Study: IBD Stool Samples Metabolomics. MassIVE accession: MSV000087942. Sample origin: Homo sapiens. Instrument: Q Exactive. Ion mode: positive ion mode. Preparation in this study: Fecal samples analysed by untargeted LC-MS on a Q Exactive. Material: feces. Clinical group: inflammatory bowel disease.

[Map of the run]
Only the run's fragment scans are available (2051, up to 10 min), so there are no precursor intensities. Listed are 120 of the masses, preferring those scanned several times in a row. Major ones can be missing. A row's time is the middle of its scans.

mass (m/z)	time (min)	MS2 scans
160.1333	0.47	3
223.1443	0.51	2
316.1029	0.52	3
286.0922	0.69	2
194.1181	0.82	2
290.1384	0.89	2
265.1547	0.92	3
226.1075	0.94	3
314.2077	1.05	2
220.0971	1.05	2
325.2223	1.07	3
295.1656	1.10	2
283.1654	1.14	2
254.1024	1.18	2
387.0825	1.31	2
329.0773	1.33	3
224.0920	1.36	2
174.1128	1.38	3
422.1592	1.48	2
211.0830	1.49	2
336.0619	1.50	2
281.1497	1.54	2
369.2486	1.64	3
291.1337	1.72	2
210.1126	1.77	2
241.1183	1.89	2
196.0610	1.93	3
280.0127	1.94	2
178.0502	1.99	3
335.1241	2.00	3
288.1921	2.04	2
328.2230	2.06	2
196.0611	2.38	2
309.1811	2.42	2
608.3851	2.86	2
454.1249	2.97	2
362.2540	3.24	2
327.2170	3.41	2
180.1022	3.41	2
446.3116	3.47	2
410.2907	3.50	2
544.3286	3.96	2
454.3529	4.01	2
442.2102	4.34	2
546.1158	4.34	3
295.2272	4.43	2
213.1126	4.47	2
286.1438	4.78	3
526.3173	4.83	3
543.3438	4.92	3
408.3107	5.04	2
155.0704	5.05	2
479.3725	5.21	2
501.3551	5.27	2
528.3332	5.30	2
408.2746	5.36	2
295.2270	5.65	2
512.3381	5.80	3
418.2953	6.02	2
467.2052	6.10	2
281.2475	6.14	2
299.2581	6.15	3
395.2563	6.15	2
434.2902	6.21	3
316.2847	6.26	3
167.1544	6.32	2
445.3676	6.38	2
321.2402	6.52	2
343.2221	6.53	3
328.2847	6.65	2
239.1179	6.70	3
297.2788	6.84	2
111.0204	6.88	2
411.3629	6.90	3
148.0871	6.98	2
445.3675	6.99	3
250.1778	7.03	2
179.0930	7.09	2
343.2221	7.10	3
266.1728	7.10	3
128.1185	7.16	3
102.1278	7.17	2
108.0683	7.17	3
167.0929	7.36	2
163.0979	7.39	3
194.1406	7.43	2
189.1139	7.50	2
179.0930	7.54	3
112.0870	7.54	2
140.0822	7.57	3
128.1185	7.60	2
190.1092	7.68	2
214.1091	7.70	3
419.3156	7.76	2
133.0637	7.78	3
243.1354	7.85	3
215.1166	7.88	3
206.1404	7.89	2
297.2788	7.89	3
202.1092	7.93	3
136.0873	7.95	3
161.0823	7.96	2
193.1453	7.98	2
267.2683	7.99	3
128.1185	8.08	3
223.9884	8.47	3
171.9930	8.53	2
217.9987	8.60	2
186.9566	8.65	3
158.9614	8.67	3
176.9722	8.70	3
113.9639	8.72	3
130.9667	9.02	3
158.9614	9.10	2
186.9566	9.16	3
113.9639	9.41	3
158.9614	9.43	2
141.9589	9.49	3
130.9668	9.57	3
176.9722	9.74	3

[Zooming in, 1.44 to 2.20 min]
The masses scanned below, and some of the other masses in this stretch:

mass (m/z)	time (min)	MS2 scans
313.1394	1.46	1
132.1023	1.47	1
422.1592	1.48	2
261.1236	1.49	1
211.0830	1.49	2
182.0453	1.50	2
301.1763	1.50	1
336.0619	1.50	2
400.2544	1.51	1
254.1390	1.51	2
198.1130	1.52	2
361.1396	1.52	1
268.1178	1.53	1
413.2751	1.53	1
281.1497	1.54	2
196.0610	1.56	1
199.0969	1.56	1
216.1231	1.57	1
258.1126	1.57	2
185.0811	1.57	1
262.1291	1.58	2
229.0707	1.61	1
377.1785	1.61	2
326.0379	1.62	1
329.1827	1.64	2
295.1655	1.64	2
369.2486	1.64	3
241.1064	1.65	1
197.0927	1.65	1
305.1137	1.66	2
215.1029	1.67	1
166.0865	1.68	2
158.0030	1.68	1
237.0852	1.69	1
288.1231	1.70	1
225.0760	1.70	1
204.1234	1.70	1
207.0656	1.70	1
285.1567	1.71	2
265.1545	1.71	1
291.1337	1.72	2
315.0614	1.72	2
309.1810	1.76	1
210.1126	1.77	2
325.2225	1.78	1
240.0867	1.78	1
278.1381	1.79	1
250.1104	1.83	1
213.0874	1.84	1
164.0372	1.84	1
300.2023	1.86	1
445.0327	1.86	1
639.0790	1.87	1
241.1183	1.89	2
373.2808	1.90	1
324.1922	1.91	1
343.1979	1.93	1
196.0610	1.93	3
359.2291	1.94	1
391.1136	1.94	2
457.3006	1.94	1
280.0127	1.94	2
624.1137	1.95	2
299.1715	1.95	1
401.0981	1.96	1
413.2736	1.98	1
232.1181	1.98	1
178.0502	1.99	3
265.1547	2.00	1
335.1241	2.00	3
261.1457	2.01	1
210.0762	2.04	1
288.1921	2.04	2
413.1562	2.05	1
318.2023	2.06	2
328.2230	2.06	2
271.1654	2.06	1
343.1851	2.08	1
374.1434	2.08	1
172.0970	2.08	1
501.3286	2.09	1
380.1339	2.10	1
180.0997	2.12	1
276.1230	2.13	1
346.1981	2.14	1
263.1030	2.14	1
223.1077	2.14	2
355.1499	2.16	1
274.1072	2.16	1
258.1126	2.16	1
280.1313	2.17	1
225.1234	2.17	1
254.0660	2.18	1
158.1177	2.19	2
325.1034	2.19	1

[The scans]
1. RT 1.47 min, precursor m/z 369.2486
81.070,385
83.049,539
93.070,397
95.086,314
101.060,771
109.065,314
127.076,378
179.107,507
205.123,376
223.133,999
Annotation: Low-mass fragments fit 127.076 C7H11O2+, 109.065 C7H9O+, 101.060 C5H9O2+, 95.086 C7H11+, 93.070 C7H9+, 83.049 C5H7O+, 81.070 C6H9+. No formula scored well. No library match.

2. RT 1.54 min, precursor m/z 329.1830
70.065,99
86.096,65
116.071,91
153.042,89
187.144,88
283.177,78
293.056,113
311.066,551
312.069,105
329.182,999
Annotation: Precursor loses CH2O2 to 283.177. Low-mass fragments fit 116.071 C5H10NO2+, 86.096 C5H12N+, 70.065 C4H8N+. No formula scored well. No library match.

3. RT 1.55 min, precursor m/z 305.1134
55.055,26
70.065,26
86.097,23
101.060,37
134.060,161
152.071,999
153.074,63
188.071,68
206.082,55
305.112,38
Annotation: Best ion formula, uncertain: C15H17N2O5+. Confidence 0.61.
Ranked candidates for C15H16N2O5 [M+H]+:
Cc1ncc(CO)c(CNc2cc(C(=O)O)ccc2O)c1O (in silico) 0.10
other 0.90
Peaks:
305.112 C15H17N2O5+ (precursor)
206.082 C11H12NO3+
188.071 C11H10NO2+
152.071 C8H10NO2+
134.060 C8H8NO+

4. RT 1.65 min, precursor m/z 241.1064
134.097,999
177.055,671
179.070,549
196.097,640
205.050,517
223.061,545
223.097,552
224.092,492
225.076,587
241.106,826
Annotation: Precursor loses H2O to 223.097. Low-mass fragments fit 134.097 C9H12N+. No formula scored well. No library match.

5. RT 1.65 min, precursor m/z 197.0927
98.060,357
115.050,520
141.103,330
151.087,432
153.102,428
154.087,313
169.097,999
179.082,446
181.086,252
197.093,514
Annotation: Best ion formula, uncertain: C9H13N2O3+. Confidence 0.82.
Peaks:
197.093 C9H13N2O3+ (precursor)
179.082 C9H11N2O2+
169.097 C8H13N2O2+
154.087 C8H12NO2+
153.102 C8H13N2O+
151.087 C8H11N2O+
141.103 C7H13N2O+
115.050 C4H7N2O2+
98.060 C5H8NO+

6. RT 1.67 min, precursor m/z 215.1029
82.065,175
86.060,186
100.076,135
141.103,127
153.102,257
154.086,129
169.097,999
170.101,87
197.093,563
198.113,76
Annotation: Ion C9H15N2O4+, likely [M+H]+ of C9H14N2O4; structure open. Confidence 0.95.
Peaks:
197.093 C9H13N2O3+
169.097 C8H13N2O2+
154.086 C8H12NO2+
153.102 C8H13N2O+
141.103 C7H13N2O+
100.076 C5H10NO+
86.060 C4H8NO+
82.065 C5H8N+

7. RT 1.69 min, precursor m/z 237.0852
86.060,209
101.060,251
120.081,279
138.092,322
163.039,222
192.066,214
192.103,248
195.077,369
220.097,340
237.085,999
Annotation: Appears at about the same time as scan 6, and the two masses fit one molecule, C9H14N2O4, as [M+H]+ there and [M+Na]+ here. So this ion is probably C9H14N2NaO4+.
Peaks:
237.085 C9H14N2NaO4+ (precursor)
195.077 C9H11N2O3+
163.039 C9H7O3+
138.092 C8H12NO+
120.081 C8H10N+
101.060 C5H9O2+
86.060 C4H8NO+

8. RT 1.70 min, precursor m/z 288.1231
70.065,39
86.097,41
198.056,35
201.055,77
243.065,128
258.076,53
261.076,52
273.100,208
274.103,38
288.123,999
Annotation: Composition C16H18NO4+; not identified further. Confidence 0.98.
Peaks:
288.123 C16H18NO4+ (precursor)
273.100 C15H15NO4+•
258.076 C14H12NO4+
243.065 C14H11O4+
201.055 C12H9O3+
198.056 C12H8NO2+
86.097 C5H12N+
70.065 C4H8N+

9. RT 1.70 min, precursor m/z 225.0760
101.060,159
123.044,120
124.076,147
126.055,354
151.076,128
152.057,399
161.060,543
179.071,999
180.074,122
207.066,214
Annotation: Ion C11H13O5+, likely [M+H]+ of C11H12O5; structure open. Confidence 0.93.
Peaks:
207.066 C11H11O4+
179.071 C10H11O3+
161.060 C10H9O2+
151.076 C9H11O2+
123.044 C7H7O2+
101.060 C5H9O2+

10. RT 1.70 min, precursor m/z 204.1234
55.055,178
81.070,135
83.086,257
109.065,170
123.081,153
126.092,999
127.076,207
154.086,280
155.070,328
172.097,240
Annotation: Composition C9H18NO4+; not identified further. Confidence 0.99.
Peaks:
172.097 C8H14NO3+
155.070 C8H11O3+
154.086 C8H12NO2+
127.076 C7H11O2+
126.092 C7H12NO+
123.081 C8H11O+
109.065 C7H9O+
83.086 C6H11+
81.070 C6H9+
55.055 C4H7+

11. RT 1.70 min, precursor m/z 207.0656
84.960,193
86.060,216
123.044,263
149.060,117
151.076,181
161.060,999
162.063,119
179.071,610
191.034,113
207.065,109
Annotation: Elutes with scan 9, and together they fit one molecule, C11H12O5, as [M+H]+ there and [M+H-H2O]+ here. That would make the ion C11H11O4+.
Peaks:
207.065 C11H11O4+ (precursor)
191.034 C10H7O4+
179.071 C10H11O3+
161.060 C10H9O2+
151.076 C9H11O2+
149.060 C9H9O2+
123.044 C7H7O2+

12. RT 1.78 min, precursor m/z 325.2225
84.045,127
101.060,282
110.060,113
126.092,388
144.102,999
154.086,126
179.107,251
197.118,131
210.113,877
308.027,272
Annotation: Low-mass fragments fit 154.086 C8H12NO2+, 144.102 C7H14NO2+, 126.092 C7H12NO+, 110.060 C6H8NO+, 101.060 C5H9O2+, 84.045 C4H6NO+. No formula scored well. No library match.

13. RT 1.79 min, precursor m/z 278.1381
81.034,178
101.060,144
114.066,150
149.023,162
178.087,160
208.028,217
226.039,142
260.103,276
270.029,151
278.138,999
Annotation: Low-mass fragments fit 114.066 C4H8N3O+, 101.060 C5H9O2+, 81.034 C5H5O+. No formula scored well. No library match.

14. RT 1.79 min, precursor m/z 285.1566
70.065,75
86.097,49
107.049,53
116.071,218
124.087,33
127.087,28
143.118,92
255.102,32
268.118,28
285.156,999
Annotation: Low-mass fragments fit 143.118 C7H15N2O+, 127.087 C6H11N2O+, 124.087 C6H10N3+, 116.071 C5H10NO2+, 107.049 C7H7O+, 86.097 C5H12N+, 70.065 C4H8N+. Tentative formulas, best first: C12H21N4O4+ 0.20. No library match.

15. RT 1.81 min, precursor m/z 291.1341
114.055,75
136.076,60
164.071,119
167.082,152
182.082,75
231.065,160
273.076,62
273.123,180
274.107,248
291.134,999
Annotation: Ion C15H19N2O4+, likely [M+H]+ of C15H18N2O4; structure open. Confidence 0.77.
Peaks:
291.134 C15H19N2O4+ (precursor)
274.107 C15H16NO4+
273.123 C15H17N2O3+
231.065 C13H11O4+
182.082 C9H12NO3+
167.082 C8H11N2O2+
164.071 C9H10NO2+
136.076 C8H10NO+
114.055 C5H8NO2+

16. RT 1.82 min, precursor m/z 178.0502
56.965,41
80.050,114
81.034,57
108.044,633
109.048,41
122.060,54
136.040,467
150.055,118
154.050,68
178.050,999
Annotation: Composition C9H8NO3+; not identified further. Confidence 1.00. Class: Benzene and substituted derivatives. May be an in-source fragment.
Peaks:
178.050 C9H8NO3+ (precursor)
150.055 C8H8NO2+
136.040 C7H6NO2+
122.060 C7H8NO+
108.044 C6H6NO+
81.034 C5H5O+
80.050 C5H6N+

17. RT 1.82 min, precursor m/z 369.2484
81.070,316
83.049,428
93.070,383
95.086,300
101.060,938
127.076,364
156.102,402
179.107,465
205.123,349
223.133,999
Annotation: Low-mass fragments fit 156.102 C8H14NO2+, 127.076 C7H11O2+, 101.060 C5H9O2+, 95.086 C7H11+, 93.070 C7H9+, 83.049 C5H7O+, 81.070 C6H9+. No formula scored well. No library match.

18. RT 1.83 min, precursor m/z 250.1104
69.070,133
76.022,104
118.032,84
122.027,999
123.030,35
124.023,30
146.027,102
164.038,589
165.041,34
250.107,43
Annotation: Ion C10H20NO4S+, likely [M+H]+ of C10H19NO4S; structure open. Confidence 0.96. Class: Carboxylic acids and derivatives.
Ranked candidates for C10H19NO4S [M+H]+:
N-acetylfelinine*, CC(=O)NC(CSC(C)(C)CCO)C(=O)O 0.17
CC(=O)NC(CSCCC(C)(C)O)C(=O)O 0.04
other 0.79
Peaks:
164.038 C5H10NO3S+
146.027 C5H8NO2S+
122.027 C3H8NO2S+
118.032 C4H8NOS+
76.022 C2H6NS+
69.070 C5H9+

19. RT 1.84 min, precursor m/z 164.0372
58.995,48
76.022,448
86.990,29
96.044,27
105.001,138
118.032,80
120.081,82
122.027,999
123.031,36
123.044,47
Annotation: [M+H]+, C5H9NO3S, CC(=O)NC(CS)C(=O)O, N-acetyl-l-cysteine [level 2]. Belongs to Organic acids and derivatives / Carboxylic acids and derivatives.
Peaks:
122.027 C3H8NO2S+
118.032 C4H8NOS+
105.001 C3H5O2S+
86.990 C3H3OS+
76.022 C2H6NS+
58.995 C2H3S+

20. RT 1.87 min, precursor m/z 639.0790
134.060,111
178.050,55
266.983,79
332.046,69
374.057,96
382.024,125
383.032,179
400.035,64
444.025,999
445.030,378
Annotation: Tentative formulas, best first: C21H23N2O21+ 0.26. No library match.

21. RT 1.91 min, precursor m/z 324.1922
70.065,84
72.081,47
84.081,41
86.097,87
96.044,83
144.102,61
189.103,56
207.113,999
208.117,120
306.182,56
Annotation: Best ion formula, uncertain: C16H26N3O4+. Confidence 0.79.
Peaks:
306.182 C16H24N3O3+
207.113 C11H15N2O2+
189.103 C11H13N2O+
144.102 C7H14NO2+
96.044 C5H6NO+
86.097 C5H12N+
84.081 C5H10N+
72.081 C4H10N+
70.065 C4H8N+

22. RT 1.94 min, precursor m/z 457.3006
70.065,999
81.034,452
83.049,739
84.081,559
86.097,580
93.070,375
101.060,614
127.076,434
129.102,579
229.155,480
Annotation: Low-mass fragments fit 129.102 C6H13N2O+, 127.076 C7H11O2+, 101.060 C5H9O2+, 93.070 C7H9+, 86.097 C5H12N+, 84.081 C5H10N+, 83.049 C5H7O+, 81.034 C5H5O+, 70.065 C4H8N+. No formula scored well. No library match.

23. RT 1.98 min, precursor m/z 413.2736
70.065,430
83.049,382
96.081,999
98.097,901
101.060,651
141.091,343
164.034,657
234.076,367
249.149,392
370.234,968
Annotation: Low-mass fragments fit 141.091 C8H13O2+, 101.060 C5H9O2+, 98.097 C6H12N+, 96.081 C6H10N+, 83.049 C5H7O+, 70.065 C4H8N+. No formula scored well. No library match.

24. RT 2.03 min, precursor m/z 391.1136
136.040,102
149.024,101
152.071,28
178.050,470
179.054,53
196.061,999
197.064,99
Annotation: Composition C18H19N2O8+; not identified further. Confidence 1.00. Class: Benzene and substituted derivatives.
Peaks:
196.061 C9H10NO4+
178.050 C9H8NO3+
149.024 C8H5O3+
136.040 C7H6NO2+

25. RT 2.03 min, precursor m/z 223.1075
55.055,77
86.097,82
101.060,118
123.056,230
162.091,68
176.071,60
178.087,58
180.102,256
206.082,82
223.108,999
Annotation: Composition C11H15N2O3+; not identified further. Confidence 0.95.
Peaks:
223.108 C11H15N2O3+ (precursor)
206.082 C11H12NO3+
180.102 C10H14NO2+
178.087 C10H12NO2+
176.071 C10H10NO2+
162.091 C10H12NO+
123.056 C6H7N2O+
101.060 C5H9O2+
86.097 C5H12N+
55.055 C4H7+

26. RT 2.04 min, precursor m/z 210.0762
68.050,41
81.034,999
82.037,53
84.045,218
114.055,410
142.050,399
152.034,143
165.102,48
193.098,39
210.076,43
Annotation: Tentatively 1-(furan-2-ylmethyl)-5-oxopyrrolidine-2-carboxylic acid, O=C(O)C1CCC(=O)N1Cc1ccco1 (C10H11NO4, [M+H]+). Confidence 0.63. Class: Carboxylic acids and derivatives.
Ranked candidates for C10H11NO4 [M+H]+:
1-(furan-2-ylmethyl)-5-oxopyrrolidine-2-carboxylic acid, O=C(O)C1CCC(=O)N1Cc1ccco1 0.63
1-(2-furylmethyl)-5-oxopyrrolidine-3-carboxylic acid, O=C(O)C1CC(=O)N(Cc2ccco2)C1 0.06
5-oxo-1-(2H-pyran-2-yl)pyrrolidine-2-carboxylic acid, O=C(O)C1CCC(=O)N1C1C=CC=CO1 0.03
other 0.28
Peaks:
210.076 C10H12NO4+ (precursor)
152.034 C7H6NO3+
142.050 C6H8NO3+
114.055 C5H8NO2+
84.045 C4H6NO+
81.034 C5H5O+
68.050 C4H6N+

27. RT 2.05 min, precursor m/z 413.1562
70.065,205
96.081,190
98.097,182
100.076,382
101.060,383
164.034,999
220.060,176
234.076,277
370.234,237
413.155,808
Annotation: Tentative formulas, best first: C18H25N2O9+ 0.63; C19H29N2O4S2+ 0.09. Top candidate: [M+H]+ of C18H24N2O9. Under C18H25N2O9+: assigned product ions: 234.076 C12H12NO4+, 220.060 C11H10NO4+, 164.034 C8H6NO3+, 101.060 C5H9O2+, 100.076 C5H10NO+, 98.097 C6H12N+, 96.081 C6H10N+, 70.065 C4H8N+. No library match.

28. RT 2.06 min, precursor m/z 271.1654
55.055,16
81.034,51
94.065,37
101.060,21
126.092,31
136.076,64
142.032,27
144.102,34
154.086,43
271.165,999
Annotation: Ion C13H23N2O4+, likely [M+H]+ of C13H22N2O4; structure open. Confidence 0.74.
Ranked candidates for C13H22N2O4 [M+H]+:
O=C(O)CCCCN=CCC=NCCCCC(=O)O (in silico) 0.10
other 0.90
Peaks:
271.165 C13H23N2O4+ (precursor)
154.086 C8H12NO2+
144.102 C7H14NO2+
136.076 C8H10NO+
126.092 C7H12NO+
101.060 C5H9O2+
94.065 C6H8N+
81.034 C5H5O+
55.055 C4H7+

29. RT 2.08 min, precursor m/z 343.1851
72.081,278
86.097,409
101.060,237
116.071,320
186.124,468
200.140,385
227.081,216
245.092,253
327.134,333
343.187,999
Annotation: Low-mass fragments fit 116.071 C5H10NO2+, 101.060 C5H9O2+, 86.097 C5H12N+, 72.081 C4H10N+. No formula scored well. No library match.

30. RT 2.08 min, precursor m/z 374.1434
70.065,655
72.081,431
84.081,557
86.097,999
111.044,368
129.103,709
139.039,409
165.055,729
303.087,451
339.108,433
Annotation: Composition C16H24NO9+; not identified further. Confidence 1.00. Class: Organooxygen compounds.
Peaks:
339.108 C16H19O8+
303.087 C16H15O6+
165.055 C9H9O3+
139.039 C7H7O3+
111.044 C6H7O2+

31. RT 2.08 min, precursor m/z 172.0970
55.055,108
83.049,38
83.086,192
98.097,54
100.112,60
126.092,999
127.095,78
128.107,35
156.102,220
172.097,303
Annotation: Ion C8H14NO3+, likely [M+H]+ of C8H13NO3; structure open. Confidence 0.93. Class: Carboxylic acids and derivatives.
Peaks:
172.097 C8H14NO3+ (precursor)
126.092 C7H12NO+
100.112 C6H14N+
98.097 C6H12N+
83.086 C6H11+
55.055 C4H7+

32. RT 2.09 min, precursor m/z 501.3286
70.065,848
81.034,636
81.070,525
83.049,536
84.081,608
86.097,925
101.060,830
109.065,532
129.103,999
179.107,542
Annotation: Low-mass fragments fit 129.103 C6H13N2O+, 109.065 C7H9O+, 101.060 C5H9O2+, 86.097 C5H12N+, 84.081 C5H10N+, 83.049 C5H7O+, 81.070 C6H9+, 81.034 C5H5O+, 70.065 C4H8N+. Tentative formulas, best first: C24H45N4O7+ 0.37. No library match.

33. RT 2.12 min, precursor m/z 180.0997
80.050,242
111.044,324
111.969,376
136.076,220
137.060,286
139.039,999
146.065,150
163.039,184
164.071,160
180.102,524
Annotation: Low-mass fragments fit 136.076 C8H10NO+. No formula scored well. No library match.

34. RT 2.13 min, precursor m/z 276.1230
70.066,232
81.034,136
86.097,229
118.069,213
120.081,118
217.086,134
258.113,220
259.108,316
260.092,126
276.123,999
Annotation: Best ion formula, uncertain: C15H18NO4+. Confidence 0.86.
Peaks:
276.123 C15H18NO4+ (precursor)
260.092 C14H14NO4+
258.113 C15H16NO3+
217.086 C13H13O3+
120.081 C8H10N+
86.097 C5H12N+
81.034 C5H5O+
70.066 C4H8N+

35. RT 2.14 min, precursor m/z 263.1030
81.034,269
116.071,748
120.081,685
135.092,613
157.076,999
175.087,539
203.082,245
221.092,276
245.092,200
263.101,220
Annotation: Composition C13H15N2O4+; not identified further. Confidence 0.99.
Peaks:
263.101 C13H15N2O4+ (precursor)
245.092 C13H13N2O3+
221.092 C11H13N2O3+
203.082 C11H11N2O2+
175.087 C10H11N2O+
157.076 C10H9N2+
135.092 C8H11N2+
120.081 C8H10N+
116.071 C5H10NO2+
81.034 C5H5O+

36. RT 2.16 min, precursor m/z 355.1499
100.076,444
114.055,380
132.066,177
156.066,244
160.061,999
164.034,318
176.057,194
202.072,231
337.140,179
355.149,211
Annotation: Ion C16H23N2O7+, likely [M+H]+ of C16H22N2O7; structure open. Confidence 0.83.
Peaks:
355.149 C16H23N2O7+ (precursor)
337.140 C16H21N2O6+
202.072 C8H12NO5+
164.034 C8H6NO3+
160.061 C6H10NO4+
156.066 C7H10NO3+
132.066 C5H10NO3+
114.055 C5H8NO2+
100.076 C5H10NO+

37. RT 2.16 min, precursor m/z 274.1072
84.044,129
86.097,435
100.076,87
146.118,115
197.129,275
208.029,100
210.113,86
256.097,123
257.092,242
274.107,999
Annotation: Best ion formula, uncertain: C15H16NO4+. A better scan would help confirm this.

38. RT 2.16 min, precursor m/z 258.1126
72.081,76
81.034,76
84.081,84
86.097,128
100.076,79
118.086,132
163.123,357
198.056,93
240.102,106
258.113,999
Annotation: Best ion formula, uncertain: C15H16NO3+.

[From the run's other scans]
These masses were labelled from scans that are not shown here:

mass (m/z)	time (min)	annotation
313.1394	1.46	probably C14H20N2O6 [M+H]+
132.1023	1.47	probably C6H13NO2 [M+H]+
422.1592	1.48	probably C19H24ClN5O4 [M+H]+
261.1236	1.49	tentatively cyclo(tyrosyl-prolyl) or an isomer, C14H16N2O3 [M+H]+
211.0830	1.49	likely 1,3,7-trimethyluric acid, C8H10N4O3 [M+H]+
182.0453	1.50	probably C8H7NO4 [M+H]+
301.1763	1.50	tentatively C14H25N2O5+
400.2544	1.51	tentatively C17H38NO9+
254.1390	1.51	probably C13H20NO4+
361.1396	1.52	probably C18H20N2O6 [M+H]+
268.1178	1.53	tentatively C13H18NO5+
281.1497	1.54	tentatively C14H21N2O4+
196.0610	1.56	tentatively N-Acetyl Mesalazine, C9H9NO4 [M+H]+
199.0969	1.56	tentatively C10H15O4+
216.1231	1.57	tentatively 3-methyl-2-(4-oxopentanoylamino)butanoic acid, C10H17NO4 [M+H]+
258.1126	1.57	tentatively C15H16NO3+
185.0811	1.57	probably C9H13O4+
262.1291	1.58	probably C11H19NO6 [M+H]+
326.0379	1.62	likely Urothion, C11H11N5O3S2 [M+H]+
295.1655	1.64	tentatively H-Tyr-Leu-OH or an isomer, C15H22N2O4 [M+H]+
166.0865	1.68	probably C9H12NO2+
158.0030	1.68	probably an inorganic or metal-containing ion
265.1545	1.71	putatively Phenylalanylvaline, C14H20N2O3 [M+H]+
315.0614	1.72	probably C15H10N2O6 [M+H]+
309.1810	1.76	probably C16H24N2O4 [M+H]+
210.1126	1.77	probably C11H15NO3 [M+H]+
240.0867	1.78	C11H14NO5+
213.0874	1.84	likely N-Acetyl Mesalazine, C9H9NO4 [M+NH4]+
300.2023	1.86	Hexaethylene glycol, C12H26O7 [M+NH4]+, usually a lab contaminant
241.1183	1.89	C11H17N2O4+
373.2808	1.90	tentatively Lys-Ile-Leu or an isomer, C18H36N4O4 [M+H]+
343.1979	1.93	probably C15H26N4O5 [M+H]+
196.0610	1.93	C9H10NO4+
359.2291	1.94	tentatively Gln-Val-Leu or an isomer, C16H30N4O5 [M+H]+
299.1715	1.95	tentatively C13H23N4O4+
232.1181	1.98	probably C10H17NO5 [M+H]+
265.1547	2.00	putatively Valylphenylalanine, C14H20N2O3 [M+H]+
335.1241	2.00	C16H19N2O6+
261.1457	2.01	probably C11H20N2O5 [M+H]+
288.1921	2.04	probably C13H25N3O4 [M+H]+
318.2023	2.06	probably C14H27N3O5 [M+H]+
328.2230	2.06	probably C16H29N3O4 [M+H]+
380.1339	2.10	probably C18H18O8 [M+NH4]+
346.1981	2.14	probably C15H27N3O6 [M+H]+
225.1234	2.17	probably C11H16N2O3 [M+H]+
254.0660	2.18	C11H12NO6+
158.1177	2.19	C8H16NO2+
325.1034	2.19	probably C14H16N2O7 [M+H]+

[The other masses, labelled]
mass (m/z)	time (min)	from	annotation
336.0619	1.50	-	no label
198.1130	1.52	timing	probably [M+H-H2O]+ of the molecule that gives 216.1231 (C10H17NO4)
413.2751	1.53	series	likely an ethoxylated polymer, one of a series with steps of C2H4O
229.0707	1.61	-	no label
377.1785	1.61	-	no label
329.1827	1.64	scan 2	no label
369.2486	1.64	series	likely an ethoxylated polymer, one of a series with steps of C2H4O
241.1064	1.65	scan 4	no label
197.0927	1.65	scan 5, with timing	probably [M+H-H2O]+ of the molecule that gives 215.1029 (C9H14N2O4)
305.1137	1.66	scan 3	tentatively C15H17N2O5+
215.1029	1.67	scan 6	probably C9H14N2O4 [M+H]+
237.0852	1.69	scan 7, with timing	probably [M+Na]+ of the molecule that gives 215.1029 (C9H14N2O4)
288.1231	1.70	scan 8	C16H18NO4+
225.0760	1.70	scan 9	probably C11H12O5 [M+H]+
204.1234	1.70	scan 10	C9H18NO4+
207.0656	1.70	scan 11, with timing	probably [M+H-H2O]+ of the molecule that gives 225.0760 (C11H12O5)
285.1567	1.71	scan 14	no label
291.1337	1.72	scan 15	probably C15H18N2O4 [M+H]+
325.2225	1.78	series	likely an ethoxylated polymer, one of a series with steps of C2H4O
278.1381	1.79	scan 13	no label
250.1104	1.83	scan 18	probably C10H19NO4S [M+H]+
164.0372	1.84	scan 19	putatively N-acetyl-l-cysteine, C5H9NO3S [M+H]+
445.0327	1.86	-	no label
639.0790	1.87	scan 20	no label
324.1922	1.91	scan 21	tentatively C16H26N3O4+
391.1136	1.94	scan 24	C18H19N2O8+
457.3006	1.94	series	likely an ethoxylated polymer, one of a series with steps of C2H4O
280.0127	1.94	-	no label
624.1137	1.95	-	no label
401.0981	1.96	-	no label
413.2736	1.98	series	likely an ethoxylated polymer, one of a series with steps of C2H4O
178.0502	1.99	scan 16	C9H8NO3+
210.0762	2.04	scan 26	tentatively 1-(furan-2-ylmethyl)-5-oxopyrrolidine-2-carboxylic acid, C10H11NO4 [M+H]+
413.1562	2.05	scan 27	no label
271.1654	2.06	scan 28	probably C13H22N2O4 [M+H]+
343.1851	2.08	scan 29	no label
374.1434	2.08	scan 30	C16H24NO9+
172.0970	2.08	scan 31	probably C8H13NO3 [M+H]+
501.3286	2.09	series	likely an ethoxylated polymer, one of a series with steps of C2H4O
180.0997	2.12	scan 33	no label
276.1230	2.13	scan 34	tentatively C15H18NO4+
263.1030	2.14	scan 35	C13H15N2O4+
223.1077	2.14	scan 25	C11H15N2O3+
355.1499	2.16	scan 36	probably C16H22N2O7 [M+H]+
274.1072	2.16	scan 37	tentatively C15H16NO4+
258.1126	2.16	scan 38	tentatively C15H16NO3+
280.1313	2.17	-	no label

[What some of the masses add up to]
- At 1.57 min, 2 masses probably come from one molecule, tentatively 3-methyl-2-(4-oxopentanoylamino)butanoic acid (C10H17NO4): 216.1231 [M+H]+ and 198.1130 [M+H-H2O]+.
- At 1.67 min, 3 masses probably come from one molecule, C9H14N2O4: 215.1029 [M+H]+, 237.0852 [M+Na]+ and 197.0927 [M+H-H2O]+.
- At 1.70 min, 2 masses probably come from one molecule, C11H12O5: 225.0760 [M+H]+ and 207.0656 [M+H-H2O]+.